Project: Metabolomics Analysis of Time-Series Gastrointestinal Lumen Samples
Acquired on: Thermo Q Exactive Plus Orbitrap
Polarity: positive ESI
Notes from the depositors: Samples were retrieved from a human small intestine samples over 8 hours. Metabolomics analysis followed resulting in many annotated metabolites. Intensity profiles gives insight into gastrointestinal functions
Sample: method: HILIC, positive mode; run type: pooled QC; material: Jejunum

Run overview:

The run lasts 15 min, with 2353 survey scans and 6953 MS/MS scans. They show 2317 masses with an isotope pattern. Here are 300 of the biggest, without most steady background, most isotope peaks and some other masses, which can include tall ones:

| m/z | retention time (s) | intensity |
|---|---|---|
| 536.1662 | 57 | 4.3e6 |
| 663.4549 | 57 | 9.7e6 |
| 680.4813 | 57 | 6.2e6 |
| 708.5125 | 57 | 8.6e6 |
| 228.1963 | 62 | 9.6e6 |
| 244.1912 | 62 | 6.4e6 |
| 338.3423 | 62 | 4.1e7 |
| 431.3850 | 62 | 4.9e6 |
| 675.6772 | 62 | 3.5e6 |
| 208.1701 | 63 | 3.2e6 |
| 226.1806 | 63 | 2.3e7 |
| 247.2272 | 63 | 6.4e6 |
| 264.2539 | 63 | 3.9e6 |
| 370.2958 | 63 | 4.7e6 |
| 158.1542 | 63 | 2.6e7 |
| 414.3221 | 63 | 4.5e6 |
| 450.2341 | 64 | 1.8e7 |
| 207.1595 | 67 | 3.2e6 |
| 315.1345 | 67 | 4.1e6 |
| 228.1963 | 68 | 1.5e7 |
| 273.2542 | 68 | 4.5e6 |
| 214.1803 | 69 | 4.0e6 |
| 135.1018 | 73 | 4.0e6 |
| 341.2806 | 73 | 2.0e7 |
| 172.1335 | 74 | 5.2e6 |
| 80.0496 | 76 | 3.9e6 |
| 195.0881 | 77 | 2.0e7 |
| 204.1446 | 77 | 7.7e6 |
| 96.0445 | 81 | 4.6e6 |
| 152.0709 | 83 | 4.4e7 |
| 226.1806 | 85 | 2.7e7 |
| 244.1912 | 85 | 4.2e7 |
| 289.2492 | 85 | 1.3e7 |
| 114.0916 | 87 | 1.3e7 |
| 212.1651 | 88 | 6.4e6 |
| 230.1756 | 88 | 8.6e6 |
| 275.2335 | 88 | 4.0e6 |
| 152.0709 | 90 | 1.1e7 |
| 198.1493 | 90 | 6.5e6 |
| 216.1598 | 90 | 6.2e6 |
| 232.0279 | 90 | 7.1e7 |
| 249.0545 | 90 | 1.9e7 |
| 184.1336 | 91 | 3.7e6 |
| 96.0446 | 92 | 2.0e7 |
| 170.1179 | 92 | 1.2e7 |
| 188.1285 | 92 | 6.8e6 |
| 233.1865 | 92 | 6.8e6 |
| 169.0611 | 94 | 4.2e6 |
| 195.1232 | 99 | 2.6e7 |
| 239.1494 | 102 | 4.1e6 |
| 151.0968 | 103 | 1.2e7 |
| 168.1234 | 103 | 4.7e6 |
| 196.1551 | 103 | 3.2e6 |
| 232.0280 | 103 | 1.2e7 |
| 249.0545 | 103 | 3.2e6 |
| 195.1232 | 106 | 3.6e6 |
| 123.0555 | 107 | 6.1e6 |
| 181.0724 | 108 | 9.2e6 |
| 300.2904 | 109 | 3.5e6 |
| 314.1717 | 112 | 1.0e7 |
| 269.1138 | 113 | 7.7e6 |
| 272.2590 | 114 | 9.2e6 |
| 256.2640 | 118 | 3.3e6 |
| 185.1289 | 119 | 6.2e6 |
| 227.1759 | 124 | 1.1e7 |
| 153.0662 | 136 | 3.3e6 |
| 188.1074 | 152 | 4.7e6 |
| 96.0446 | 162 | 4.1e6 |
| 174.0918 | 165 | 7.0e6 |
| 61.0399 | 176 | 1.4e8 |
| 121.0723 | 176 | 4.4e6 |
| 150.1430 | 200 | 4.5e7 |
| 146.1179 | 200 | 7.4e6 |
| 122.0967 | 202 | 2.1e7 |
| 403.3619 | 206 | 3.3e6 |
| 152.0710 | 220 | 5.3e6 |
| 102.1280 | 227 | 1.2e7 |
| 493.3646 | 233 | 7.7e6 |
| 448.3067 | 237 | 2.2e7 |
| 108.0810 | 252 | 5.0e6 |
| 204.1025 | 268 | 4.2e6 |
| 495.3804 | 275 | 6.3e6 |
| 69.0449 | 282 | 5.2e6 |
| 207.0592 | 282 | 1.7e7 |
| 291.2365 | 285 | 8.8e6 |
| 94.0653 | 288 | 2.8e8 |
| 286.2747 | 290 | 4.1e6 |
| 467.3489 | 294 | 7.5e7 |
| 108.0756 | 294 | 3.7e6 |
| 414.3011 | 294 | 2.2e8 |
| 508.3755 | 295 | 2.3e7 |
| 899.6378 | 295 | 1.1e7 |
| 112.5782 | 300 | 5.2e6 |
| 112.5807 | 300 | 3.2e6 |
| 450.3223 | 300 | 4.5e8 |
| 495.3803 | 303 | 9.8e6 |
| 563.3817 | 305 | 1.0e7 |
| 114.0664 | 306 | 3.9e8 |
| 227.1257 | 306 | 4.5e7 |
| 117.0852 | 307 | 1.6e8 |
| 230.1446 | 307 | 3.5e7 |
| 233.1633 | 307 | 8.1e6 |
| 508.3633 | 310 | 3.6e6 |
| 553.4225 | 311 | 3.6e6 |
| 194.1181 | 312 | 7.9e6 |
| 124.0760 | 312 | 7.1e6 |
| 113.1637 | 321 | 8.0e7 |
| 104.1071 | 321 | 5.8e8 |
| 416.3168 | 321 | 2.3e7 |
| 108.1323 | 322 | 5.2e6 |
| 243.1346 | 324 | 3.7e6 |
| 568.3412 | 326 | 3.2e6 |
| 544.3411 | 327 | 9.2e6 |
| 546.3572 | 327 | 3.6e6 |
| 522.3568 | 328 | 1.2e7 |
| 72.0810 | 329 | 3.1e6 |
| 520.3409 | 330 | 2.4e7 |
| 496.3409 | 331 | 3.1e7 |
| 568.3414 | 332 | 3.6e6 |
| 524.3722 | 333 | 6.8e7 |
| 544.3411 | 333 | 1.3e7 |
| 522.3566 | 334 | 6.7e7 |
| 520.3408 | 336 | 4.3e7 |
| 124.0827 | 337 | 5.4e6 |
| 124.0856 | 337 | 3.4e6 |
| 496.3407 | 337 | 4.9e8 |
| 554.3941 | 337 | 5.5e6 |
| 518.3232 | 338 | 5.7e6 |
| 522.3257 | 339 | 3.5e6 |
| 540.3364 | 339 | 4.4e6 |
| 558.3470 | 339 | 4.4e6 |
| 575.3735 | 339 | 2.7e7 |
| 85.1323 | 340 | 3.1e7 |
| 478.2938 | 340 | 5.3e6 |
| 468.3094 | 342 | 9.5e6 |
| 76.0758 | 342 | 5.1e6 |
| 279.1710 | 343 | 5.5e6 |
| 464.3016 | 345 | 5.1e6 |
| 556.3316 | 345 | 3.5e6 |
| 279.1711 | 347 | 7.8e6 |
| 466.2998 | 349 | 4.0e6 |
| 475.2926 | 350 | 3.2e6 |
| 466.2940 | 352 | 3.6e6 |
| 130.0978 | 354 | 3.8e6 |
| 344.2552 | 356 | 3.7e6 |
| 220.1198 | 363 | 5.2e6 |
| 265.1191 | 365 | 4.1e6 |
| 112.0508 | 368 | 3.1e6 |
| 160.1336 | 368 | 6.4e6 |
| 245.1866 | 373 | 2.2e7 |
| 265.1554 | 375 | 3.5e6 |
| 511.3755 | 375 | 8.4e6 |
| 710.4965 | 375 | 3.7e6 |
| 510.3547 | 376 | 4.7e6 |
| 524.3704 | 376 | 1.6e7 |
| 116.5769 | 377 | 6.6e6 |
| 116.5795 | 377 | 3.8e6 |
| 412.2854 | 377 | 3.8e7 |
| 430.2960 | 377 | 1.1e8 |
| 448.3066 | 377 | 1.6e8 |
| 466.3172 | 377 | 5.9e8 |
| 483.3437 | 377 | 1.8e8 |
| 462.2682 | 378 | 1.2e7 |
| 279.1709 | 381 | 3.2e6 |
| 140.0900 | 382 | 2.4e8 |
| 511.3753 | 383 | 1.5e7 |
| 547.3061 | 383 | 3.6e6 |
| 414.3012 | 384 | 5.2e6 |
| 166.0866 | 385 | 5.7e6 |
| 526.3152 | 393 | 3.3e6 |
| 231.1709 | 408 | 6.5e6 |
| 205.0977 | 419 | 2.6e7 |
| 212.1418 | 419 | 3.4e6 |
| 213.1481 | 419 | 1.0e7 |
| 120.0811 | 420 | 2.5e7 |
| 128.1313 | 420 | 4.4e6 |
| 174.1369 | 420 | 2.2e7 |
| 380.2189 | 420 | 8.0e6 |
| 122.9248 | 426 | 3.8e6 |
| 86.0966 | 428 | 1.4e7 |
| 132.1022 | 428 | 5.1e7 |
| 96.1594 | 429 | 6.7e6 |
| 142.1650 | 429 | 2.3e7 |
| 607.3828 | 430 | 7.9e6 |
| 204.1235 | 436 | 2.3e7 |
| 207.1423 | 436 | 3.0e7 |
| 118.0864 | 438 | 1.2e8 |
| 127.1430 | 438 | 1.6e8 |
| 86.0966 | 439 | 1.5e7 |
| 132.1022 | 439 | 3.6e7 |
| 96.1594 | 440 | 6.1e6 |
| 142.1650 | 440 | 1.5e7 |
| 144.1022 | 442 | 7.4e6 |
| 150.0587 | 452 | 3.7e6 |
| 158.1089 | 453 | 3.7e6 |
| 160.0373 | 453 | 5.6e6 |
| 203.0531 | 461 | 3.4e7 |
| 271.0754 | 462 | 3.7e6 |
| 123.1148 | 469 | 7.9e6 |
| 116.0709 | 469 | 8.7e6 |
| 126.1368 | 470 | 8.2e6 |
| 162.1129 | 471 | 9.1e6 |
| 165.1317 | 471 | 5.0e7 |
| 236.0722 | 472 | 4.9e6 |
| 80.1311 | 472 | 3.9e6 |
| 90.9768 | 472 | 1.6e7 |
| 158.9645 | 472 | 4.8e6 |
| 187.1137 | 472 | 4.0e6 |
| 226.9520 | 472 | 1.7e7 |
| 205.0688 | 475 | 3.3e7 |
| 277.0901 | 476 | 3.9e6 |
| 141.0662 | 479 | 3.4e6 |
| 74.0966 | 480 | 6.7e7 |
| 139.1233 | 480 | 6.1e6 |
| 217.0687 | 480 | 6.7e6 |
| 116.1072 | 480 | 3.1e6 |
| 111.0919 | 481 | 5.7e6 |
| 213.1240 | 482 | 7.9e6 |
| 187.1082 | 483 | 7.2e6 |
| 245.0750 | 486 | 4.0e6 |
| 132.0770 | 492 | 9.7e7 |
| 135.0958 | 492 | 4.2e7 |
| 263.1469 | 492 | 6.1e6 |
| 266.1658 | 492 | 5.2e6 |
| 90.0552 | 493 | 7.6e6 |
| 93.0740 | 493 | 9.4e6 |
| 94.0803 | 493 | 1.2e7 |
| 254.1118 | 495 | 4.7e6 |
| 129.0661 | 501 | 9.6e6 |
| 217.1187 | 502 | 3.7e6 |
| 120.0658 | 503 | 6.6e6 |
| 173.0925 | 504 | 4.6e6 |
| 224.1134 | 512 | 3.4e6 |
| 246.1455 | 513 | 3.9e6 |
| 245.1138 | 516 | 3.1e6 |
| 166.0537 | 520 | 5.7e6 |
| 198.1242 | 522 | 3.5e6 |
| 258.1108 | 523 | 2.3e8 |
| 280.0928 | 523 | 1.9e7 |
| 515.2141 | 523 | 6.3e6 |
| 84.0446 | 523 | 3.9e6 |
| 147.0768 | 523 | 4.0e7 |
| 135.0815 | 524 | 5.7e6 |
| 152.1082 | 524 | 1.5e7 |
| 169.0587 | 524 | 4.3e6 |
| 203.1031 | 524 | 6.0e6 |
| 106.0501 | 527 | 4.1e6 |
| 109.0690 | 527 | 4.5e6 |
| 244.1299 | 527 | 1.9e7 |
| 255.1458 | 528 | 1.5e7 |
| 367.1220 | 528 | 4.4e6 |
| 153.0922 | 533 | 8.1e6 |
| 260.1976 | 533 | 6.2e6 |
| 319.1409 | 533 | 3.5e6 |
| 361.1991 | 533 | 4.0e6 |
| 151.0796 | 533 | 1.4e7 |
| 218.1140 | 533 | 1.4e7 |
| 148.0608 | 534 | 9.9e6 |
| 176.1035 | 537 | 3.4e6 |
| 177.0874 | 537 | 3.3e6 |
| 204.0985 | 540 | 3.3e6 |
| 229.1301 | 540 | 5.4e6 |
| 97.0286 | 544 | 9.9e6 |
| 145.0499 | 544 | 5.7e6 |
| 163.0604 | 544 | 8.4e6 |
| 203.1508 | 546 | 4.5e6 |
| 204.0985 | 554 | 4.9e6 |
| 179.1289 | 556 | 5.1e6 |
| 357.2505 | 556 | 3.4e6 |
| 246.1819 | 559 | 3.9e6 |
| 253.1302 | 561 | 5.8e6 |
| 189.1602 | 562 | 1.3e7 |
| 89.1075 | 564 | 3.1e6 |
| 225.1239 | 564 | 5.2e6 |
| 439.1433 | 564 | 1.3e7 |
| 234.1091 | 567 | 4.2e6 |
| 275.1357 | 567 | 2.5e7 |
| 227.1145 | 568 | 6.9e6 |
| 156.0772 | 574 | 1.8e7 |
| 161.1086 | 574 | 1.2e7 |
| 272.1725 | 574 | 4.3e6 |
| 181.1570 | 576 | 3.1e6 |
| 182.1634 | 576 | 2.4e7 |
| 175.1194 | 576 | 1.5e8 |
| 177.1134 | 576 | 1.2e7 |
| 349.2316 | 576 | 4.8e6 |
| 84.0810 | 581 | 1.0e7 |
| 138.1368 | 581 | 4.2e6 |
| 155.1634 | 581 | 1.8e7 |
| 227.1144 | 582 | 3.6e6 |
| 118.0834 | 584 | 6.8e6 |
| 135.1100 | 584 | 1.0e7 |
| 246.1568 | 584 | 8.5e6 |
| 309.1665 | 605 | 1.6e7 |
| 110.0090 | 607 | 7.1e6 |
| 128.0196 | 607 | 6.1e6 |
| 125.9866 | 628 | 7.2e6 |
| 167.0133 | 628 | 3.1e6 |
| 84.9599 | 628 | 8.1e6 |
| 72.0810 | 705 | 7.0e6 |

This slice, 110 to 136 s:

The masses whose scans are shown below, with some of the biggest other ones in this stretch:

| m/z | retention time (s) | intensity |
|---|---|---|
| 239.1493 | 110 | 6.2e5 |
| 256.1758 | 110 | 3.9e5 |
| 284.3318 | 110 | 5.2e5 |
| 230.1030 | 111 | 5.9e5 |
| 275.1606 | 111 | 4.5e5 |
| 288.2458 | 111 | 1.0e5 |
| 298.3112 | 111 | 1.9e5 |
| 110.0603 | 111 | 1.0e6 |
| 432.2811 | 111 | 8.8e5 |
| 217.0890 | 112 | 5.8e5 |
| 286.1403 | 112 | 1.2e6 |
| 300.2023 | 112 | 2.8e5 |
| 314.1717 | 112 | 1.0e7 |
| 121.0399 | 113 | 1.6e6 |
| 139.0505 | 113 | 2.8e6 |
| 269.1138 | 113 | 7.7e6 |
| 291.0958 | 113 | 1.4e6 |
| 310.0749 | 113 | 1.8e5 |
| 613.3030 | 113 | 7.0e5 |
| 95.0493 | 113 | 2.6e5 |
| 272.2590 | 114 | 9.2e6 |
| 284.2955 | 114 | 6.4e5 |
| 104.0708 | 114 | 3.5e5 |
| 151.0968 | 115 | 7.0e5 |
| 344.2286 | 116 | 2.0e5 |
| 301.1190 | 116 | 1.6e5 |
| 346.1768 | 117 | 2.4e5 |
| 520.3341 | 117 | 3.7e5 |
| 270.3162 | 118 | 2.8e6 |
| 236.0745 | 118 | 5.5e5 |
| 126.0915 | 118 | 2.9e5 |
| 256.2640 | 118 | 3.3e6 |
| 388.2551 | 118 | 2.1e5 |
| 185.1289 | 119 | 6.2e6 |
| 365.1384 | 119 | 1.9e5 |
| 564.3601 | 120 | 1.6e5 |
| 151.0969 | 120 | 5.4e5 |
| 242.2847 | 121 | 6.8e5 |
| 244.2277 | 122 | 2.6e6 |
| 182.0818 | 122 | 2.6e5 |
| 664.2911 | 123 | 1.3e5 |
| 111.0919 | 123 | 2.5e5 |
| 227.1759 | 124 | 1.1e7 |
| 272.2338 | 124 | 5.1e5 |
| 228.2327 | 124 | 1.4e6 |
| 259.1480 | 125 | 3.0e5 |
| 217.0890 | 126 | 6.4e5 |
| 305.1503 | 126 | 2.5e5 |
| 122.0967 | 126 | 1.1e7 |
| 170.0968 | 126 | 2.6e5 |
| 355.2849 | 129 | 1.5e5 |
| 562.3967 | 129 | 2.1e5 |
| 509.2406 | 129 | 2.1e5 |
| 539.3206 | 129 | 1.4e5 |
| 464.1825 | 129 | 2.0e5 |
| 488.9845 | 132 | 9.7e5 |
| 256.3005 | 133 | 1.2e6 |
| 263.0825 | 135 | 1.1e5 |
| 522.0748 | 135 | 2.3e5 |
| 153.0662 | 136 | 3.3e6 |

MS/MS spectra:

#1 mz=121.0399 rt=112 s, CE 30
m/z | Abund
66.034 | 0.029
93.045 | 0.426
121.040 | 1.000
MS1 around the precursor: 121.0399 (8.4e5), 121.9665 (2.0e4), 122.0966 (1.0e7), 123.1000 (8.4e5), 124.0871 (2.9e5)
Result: The ion is C6H5N2O+. Estimated probability 1.00.
Peaks:
66.034 C4H4N+ (C2HNO lost)
93.045 C5H5N2+ (CO lost)
121.040 C6H5N2O+ precursor
Structure candidates for C6H4N2O [M+H]+, most likely first:
2-formylpyrrole-1-carbonitrile, N#Cn1cccc1C=O 0.04
pyrrolo[1,2-a]imidazol-5-one, O=C1C=Cc2nccn21 0.04
5-formyl-1H-pyrrole-2-carbonitrile, N#Cc1ccc(C=O)[nH]1 0.04
not listed 0.88

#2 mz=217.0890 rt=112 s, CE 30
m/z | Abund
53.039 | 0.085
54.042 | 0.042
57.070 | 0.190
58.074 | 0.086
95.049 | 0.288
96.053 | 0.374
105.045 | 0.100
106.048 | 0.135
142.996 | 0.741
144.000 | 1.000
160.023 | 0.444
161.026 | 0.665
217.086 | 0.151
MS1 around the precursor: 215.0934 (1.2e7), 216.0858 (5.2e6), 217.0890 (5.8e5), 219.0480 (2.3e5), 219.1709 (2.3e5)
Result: Likely magnesium adduct ion: MgC4H16N3O4Na+. Estimated probability 0.55.

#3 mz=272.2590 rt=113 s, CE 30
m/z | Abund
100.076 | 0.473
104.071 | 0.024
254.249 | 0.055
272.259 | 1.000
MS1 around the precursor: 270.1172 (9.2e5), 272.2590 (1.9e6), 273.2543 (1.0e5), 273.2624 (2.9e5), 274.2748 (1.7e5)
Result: Likely formula C16H33NO2 ([M+H]+, ion C16H34NO2+). Estimated probability 0.96.
Peaks:
100.076 C5H10NO+
104.071 C4H10NO2+
254.249 C16H32NO+ (H2O lost)
272.259 C16H34NO2+ precursor
Structure candidates for C16H33NO2 [M+H]+, most likely first:
4-dodecyl-4-oxidomorpholin-4-ium, CCCCCCCCCCCC[N+]1([O-])CCOCC1 0.23
not listed 0.77

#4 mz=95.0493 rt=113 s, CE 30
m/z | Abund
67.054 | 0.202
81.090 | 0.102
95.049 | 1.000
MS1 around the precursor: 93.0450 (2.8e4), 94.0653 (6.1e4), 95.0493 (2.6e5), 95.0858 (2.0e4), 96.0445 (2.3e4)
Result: The ion is C6H7O+. A better scan would help confirm this. Estimated probability 0.94.
Peaks:
67.054 C5H7+ (CO lost)
95.049 C6H7O+ precursor

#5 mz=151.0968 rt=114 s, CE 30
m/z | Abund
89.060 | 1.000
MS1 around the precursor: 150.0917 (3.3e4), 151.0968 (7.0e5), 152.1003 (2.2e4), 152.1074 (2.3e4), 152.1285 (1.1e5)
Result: Likely formula C6H14O4 ([M+H]+, ion C6H15O4+). Estimated probability 0.78.
Peaks:
89.060 C4H9O2+ (C2H6O2 lost)
Structure candidates for C6H14O4 [M+H]+, most likely first:
Triethylene glycol, OCCOCCOCCO 0.41
not listed 0.59

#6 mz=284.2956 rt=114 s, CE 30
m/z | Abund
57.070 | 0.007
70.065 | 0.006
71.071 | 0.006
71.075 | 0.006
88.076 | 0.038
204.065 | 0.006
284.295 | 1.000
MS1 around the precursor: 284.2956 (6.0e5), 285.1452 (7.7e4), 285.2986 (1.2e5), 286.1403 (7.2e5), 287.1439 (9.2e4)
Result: Likely formula C18H37NO ([M+H]+, ion C18H38NO+). Estimated probability 0.90.
Peaks:
57.070 C4H9+
70.065 C4H8N+
88.076 C4H10NO+
284.295 C18H38NO+ precursor
Structure candidates for C18H37NO [M+H]+, most likely first:
4-tetradecylmorpholine, CCCCCCCCCCCCCCN1CCOCC1 0.43
not listed 0.57

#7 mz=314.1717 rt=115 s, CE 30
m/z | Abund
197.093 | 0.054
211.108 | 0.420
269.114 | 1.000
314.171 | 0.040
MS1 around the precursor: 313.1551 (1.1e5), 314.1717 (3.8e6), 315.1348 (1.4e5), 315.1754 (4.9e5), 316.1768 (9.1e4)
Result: The ion is C14H24N3O5+. Estimated probability 0.95.
Peaks:
197.093 C9H13N2O3+
211.108 C10H15N2O3+
269.114 C12H17N2O5+ (C2H7N lost)
314.171 C14H24N3O5+ precursor

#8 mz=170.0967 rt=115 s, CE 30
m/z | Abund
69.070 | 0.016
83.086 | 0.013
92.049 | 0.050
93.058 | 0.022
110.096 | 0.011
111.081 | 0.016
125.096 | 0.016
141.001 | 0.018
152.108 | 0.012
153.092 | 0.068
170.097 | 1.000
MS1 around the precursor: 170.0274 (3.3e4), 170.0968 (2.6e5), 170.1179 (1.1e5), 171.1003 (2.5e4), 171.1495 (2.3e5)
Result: The ion is C12H12N+.

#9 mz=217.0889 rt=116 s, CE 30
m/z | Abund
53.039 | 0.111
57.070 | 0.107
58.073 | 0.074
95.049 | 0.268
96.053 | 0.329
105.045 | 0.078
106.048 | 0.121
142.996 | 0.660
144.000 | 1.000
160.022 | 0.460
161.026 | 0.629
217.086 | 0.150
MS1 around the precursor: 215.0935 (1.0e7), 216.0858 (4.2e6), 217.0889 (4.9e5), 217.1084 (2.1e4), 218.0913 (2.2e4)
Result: Likely magnesium adduct ion: MgC4H16N3O4Na+. Estimated probability 0.55.

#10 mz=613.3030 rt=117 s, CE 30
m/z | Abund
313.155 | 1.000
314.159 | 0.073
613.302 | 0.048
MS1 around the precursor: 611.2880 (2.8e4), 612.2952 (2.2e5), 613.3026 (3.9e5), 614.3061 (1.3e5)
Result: [M+H]+ of C35H40N4O6; a weak lead is C=CC1=C(C)C(=Cc2[nH]c(Cc3[nH]c(C=C4NC(=O)C(C=C)=C4C)c(C)c3CCC(=O)OC)c(CCC(=O)OC)c2C)NC1=O or something close to it. Estimated probability 0.51. Class: Tetrapyrroles and derivatives.
Peaks:
313.155 C18H21N2O3+
613.302 C35H41N4O6+ precursor

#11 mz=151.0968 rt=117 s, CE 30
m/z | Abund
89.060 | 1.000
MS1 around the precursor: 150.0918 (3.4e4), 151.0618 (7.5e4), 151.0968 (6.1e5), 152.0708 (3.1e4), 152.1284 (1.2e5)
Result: Likely formula C6H14O4 ([M+H]+, ion C6H15O4+). Estimated probability 0.83.
Peaks:
89.060 C4H9O2+ (C2H6O2 lost)
Structure candidates for C6H14O4 [M+H]+, most likely first:
Triethylene glycol, OCCOCCOCCO 0.41
not listed 0.59

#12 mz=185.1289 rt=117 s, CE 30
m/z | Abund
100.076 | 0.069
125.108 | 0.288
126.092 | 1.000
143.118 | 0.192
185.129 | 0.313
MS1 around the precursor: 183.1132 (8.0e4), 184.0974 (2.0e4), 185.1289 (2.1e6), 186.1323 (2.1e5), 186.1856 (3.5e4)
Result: The ion is C9H17N2O2+. Estimated probability 1.00. Class: Pyrrolidines.
Peaks:
100.076 C5H10NO+ (C4H7NO lost)
125.108 C7H13N2+ (C2H4O2 lost)
126.092 C7H12NO+ (C2H5NO lost)
143.118 C7H15N2O+ (C2H2O lost)
185.129 C9H17N2O2+ precursor

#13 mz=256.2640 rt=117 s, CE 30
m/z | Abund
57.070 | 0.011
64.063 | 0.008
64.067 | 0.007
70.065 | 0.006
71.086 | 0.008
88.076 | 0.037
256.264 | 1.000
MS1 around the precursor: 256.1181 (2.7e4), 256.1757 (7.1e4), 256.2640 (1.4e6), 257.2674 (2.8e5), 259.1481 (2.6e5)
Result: Likely formula C16H33NO ([M+H]+, ion C16H34NO+). Estimated probability 0.96.
Peaks:
57.070 C4H9+
70.065 C4H8N+
71.086 C5H11+
88.076 C4H10NO+
256.264 C16H34NO+ precursor
Structure candidates for C16H33NO [M+H]+, most likely first:
4-Dodecylmorpholine, CCCCCCCCCCCCN1CCOCC1 0.25
not listed 0.75

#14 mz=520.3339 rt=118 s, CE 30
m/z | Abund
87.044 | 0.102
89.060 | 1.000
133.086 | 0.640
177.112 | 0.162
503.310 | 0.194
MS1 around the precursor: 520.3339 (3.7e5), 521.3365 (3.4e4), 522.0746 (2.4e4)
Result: undecaethylene glycol, C22H46O12, [M+NH4]+, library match (level 2). SMILES OCCOCCOCCOCCOCCOCCOCCOCCOCCOCCOCCO. Class: Organooxygen compounds.
Peaks:
87.044 C4H7O2+
89.060 C4H9O2+ from *CCOCCO
133.086 C6H13O3+ from *CCOCCOCCO
177.112 C8H17O4+ from *CCOCCOCCOCCO

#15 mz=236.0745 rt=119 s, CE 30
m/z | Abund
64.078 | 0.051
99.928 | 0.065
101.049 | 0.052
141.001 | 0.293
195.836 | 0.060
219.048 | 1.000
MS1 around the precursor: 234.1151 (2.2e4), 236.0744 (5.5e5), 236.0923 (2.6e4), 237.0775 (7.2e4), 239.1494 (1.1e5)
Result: Ion formula probably C12H14NO2S+. Estimated probability 0.71.
Peaks:
141.001 C6H5O2S+ (C6H9N lost)
219.048 C12H11O2S+ (NH3 lost)

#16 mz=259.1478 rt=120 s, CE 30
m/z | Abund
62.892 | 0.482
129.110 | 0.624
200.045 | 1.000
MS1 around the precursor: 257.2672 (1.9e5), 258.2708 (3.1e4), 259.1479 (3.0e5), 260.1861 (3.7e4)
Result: Ion formula probably C12H23N2O2S+. A better scan would help confirm this. Much of the strong signal is not assigned to this ion.

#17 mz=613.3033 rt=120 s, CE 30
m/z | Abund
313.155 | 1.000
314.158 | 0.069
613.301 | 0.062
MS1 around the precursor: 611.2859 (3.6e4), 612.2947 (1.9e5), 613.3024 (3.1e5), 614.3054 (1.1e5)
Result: [M+H]+ of C35H40N4O6; a weak lead is C=CC1=C(C)C(=Cc2[nH]c(Cc3[nH]c(C=C4NC(=O)C(C=C)=C4C)c(C)c3CCC(=O)OC)c(CCC(=O)OC)c2C)NC1=O or something close to it. Estimated probability 0.51. Class: Tetrapyrroles and derivatives.
Peaks:
313.155 C18H21N2O3+
613.301 C35H41N4O6+ precursor

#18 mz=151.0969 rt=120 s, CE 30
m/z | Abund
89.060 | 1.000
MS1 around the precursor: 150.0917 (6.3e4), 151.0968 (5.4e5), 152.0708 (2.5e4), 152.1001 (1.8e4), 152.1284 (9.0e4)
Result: Likely Triethylene glycol, OCCOCCOCCO (C6H14O4, [M+H]+). Estimated probability 0.81. Class: Organooxygen compounds.
Peaks:
89.060 C4H9O2+ from *CCOCCO
Structure candidates for C6H14O4 [M+H]+, most likely first:
Triethylene glycol, OCCOCCOCCO 0.81
not listed 0.19

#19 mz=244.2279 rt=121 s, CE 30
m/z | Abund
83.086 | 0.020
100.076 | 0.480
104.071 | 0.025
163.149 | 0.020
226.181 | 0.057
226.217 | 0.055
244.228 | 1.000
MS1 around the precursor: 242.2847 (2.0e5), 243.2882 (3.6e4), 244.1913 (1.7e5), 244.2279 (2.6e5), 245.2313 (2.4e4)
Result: Likely formula C14H29NO2 ([M+H]+, ion C14H30NO2+). Estimated probability 0.93.
Peaks:
83.086 C6H11+
100.076 C5H10NO+
104.071 C4H10NO2+
163.149 C12H19+
226.217 C14H28NO+ (H2O lost)
244.228 C14H30NO2+ precursor

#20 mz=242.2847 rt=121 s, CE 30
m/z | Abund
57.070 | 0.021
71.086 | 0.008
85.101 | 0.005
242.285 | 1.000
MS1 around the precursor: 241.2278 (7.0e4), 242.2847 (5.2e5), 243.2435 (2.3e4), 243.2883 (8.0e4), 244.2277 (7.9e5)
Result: The ion is C16H36N+. Estimated probability 1.00. Class: Organonitrogen compounds.
Peaks:
57.070 C4H9+
71.086 C5H11+
85.101 C6H13+
242.285 C16H36N+ precursor

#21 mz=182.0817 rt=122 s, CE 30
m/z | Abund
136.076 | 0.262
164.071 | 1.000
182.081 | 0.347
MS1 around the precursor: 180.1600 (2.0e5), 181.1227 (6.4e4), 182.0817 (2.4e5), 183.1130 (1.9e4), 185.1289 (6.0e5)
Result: Likely formula C9H11NO3 ([M+H]+, ion C9H12NO3+). Estimated probability 0.92.
Peaks:
136.076 C8H10NO+ (CH2O2 lost)
164.071 C9H10NO2+ (H2O lost)
182.081 C9H12NO3+ precursor

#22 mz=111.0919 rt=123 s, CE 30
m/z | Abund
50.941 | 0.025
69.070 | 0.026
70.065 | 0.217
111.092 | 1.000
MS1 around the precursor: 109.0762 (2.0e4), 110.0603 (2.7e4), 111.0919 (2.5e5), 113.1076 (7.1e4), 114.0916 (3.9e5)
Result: The ion is C6H11N2+. Estimated probability 0.99.
Peaks:
69.070 C5H9+ (CH2N2 lost)
70.065 C4H8N+ (C2H3N lost)
111.092 C6H11N2+ precursor

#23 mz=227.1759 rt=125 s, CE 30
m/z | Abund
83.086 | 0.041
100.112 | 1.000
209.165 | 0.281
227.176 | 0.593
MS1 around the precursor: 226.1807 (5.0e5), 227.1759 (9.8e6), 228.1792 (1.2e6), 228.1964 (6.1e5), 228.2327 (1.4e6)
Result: The ion is C12H23N2O2+. Estimated probability 1.00.
Peaks:
83.086 C6H11+
100.112 C6H14N+
209.165 C12H21N2O+ (H2O lost)
227.176 C12H23N2O2+ precursor

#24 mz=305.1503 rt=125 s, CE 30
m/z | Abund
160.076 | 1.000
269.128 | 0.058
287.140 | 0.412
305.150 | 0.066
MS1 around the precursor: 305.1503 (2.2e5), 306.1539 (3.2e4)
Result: Likely formula C16H20N2O4 ([M+H]+, ion C16H21N2O4+). Estimated probability 0.99. Class: Indoles and derivatives.
Peaks:
160.076 C10H10NO+
269.128 C16H17N2O2+ (2 H2O lost)
287.140 C16H19N2O3+ (H2O lost)
305.150 C16H21N2O4+ precursor
Structure candidates for C16H20N2O4 [M+H]+, most likely first:
O=C(O)CCCCC(=O)NCCc1c[nH]c2ccc(O)cc12 (in silico) 0.20
not listed 0.80

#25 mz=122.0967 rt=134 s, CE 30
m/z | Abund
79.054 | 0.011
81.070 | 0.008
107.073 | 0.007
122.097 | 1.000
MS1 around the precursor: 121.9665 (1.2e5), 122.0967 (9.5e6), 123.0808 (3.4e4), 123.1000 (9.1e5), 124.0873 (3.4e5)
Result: The ion is C8H12N+. Estimated probability 1.00.
Peaks:
79.054 C6H7+ (C2H5N lost)
81.070 C6H9+ (C2H3N lost)
107.073 C7H9N+•
122.097 C8H12N+ precursor

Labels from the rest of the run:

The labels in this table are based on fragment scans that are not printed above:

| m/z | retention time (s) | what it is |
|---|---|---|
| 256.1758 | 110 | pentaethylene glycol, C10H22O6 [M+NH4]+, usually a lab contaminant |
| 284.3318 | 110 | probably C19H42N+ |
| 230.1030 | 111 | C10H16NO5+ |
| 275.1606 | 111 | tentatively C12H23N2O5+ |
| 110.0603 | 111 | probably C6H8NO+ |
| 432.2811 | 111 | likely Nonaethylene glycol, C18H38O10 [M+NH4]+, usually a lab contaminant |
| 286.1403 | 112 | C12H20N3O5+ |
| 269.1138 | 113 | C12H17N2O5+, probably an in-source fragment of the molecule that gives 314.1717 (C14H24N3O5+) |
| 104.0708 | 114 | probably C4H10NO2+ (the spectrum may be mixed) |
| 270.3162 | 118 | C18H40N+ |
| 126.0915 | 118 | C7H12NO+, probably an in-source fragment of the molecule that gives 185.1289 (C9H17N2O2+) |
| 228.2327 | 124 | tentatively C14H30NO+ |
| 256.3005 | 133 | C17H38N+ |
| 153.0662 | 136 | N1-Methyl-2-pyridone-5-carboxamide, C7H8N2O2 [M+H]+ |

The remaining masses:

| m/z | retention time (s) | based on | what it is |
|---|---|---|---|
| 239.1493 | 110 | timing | probably [M+H]+ of the molecule that gives 256.1758 (pentaethylene glycol), usually a lab contaminant |
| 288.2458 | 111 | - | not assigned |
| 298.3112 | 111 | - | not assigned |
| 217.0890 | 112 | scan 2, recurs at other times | probably a magnesium adduct ion (perhaps background, or a peak's tail) |
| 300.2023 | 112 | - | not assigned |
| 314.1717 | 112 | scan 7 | C14H24N3O5+ |
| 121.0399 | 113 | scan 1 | C6H5N2O+ |
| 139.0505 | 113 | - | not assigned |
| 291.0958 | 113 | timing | probably [M+Na]+ of the molecule that gives 286.1403 (C12H16N2O5) |
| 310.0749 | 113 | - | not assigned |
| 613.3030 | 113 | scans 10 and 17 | tentatively C=CC1=C(C)C(=Cc2[nH]c(Cc3[nH]c(C=C4NC(=O)C(C=C)=C4C)c(C)c3CCC(=O)OC)c(CCC(=O)OC)c2C)NC1=O or an isomer, C35H40N4O6 [M+H]+ |
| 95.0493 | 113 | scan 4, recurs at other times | probably C6H7O+ (perhaps background, or a peak's tail) |
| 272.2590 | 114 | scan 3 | probably C16H33NO2 [M+H]+ |
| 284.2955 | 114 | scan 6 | probably C18H37NO [M+H]+ |
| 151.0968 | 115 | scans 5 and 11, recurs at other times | probably C6H14O4 [M+H]+ (perhaps background, or a peak's tail) |
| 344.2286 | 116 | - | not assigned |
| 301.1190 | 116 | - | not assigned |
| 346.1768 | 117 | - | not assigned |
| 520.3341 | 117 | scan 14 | putatively undecaethylene glycol, C22H46O12 [M+NH4]+, usually a lab contaminant |
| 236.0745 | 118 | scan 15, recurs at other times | tentatively C12H14NO2S+ (perhaps background, or a peak's tail) |
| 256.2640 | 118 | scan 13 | probably C16H33NO [M+H]+ |
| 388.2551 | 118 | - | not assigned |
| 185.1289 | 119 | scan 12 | C9H17N2O2+ |
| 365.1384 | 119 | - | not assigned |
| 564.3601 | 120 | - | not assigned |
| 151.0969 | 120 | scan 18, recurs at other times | likely Triethylene glycol, C6H14O4 [M+H]+, usually a lab contaminant (perhaps background, or a peak's tail) |
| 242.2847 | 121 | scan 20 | C16H36N+ |
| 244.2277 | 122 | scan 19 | probably C14H29NO2 [M+H]+ |
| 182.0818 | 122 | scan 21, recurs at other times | probably C9H11NO3 [M+H]+ (perhaps background, or a peak's tail) |
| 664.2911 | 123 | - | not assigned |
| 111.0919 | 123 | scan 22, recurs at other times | C6H11N2+ (perhaps background, or a peak's tail) |
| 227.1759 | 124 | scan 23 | C12H23N2O2+ |
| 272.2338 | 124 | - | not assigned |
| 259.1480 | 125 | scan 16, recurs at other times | tentatively C12H23N2O2S+ (the spectrum may be mixed) (perhaps background, or a peak's tail) |
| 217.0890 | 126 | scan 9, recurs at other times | probably a magnesium adduct ion (perhaps background, or a peak's tail) |
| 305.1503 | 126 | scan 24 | probably C16H20N2O4 [M+H]+ |
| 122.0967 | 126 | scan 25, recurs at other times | C8H12N+ (perhaps background, or a peak's tail) |
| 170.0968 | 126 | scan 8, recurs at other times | probably C12H12N+ (perhaps background, or a peak's tail) |
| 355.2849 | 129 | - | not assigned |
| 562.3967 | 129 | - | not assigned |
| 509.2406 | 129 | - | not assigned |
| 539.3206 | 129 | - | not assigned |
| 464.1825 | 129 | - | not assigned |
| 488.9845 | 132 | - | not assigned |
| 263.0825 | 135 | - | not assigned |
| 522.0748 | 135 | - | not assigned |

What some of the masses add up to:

- At 110 s, 2 masses probably come from one molecule, pentaethylene glycol (C10H22O6), usually a lab contaminant: 256.1758 [M+NH4]+ and 239.1493 [M+H]+.
- At 112 s, 2 masses probably come from one molecule, C12H16N2O5: 286.1403 [M+NH4]+ and 291.0958 [M+Na]+.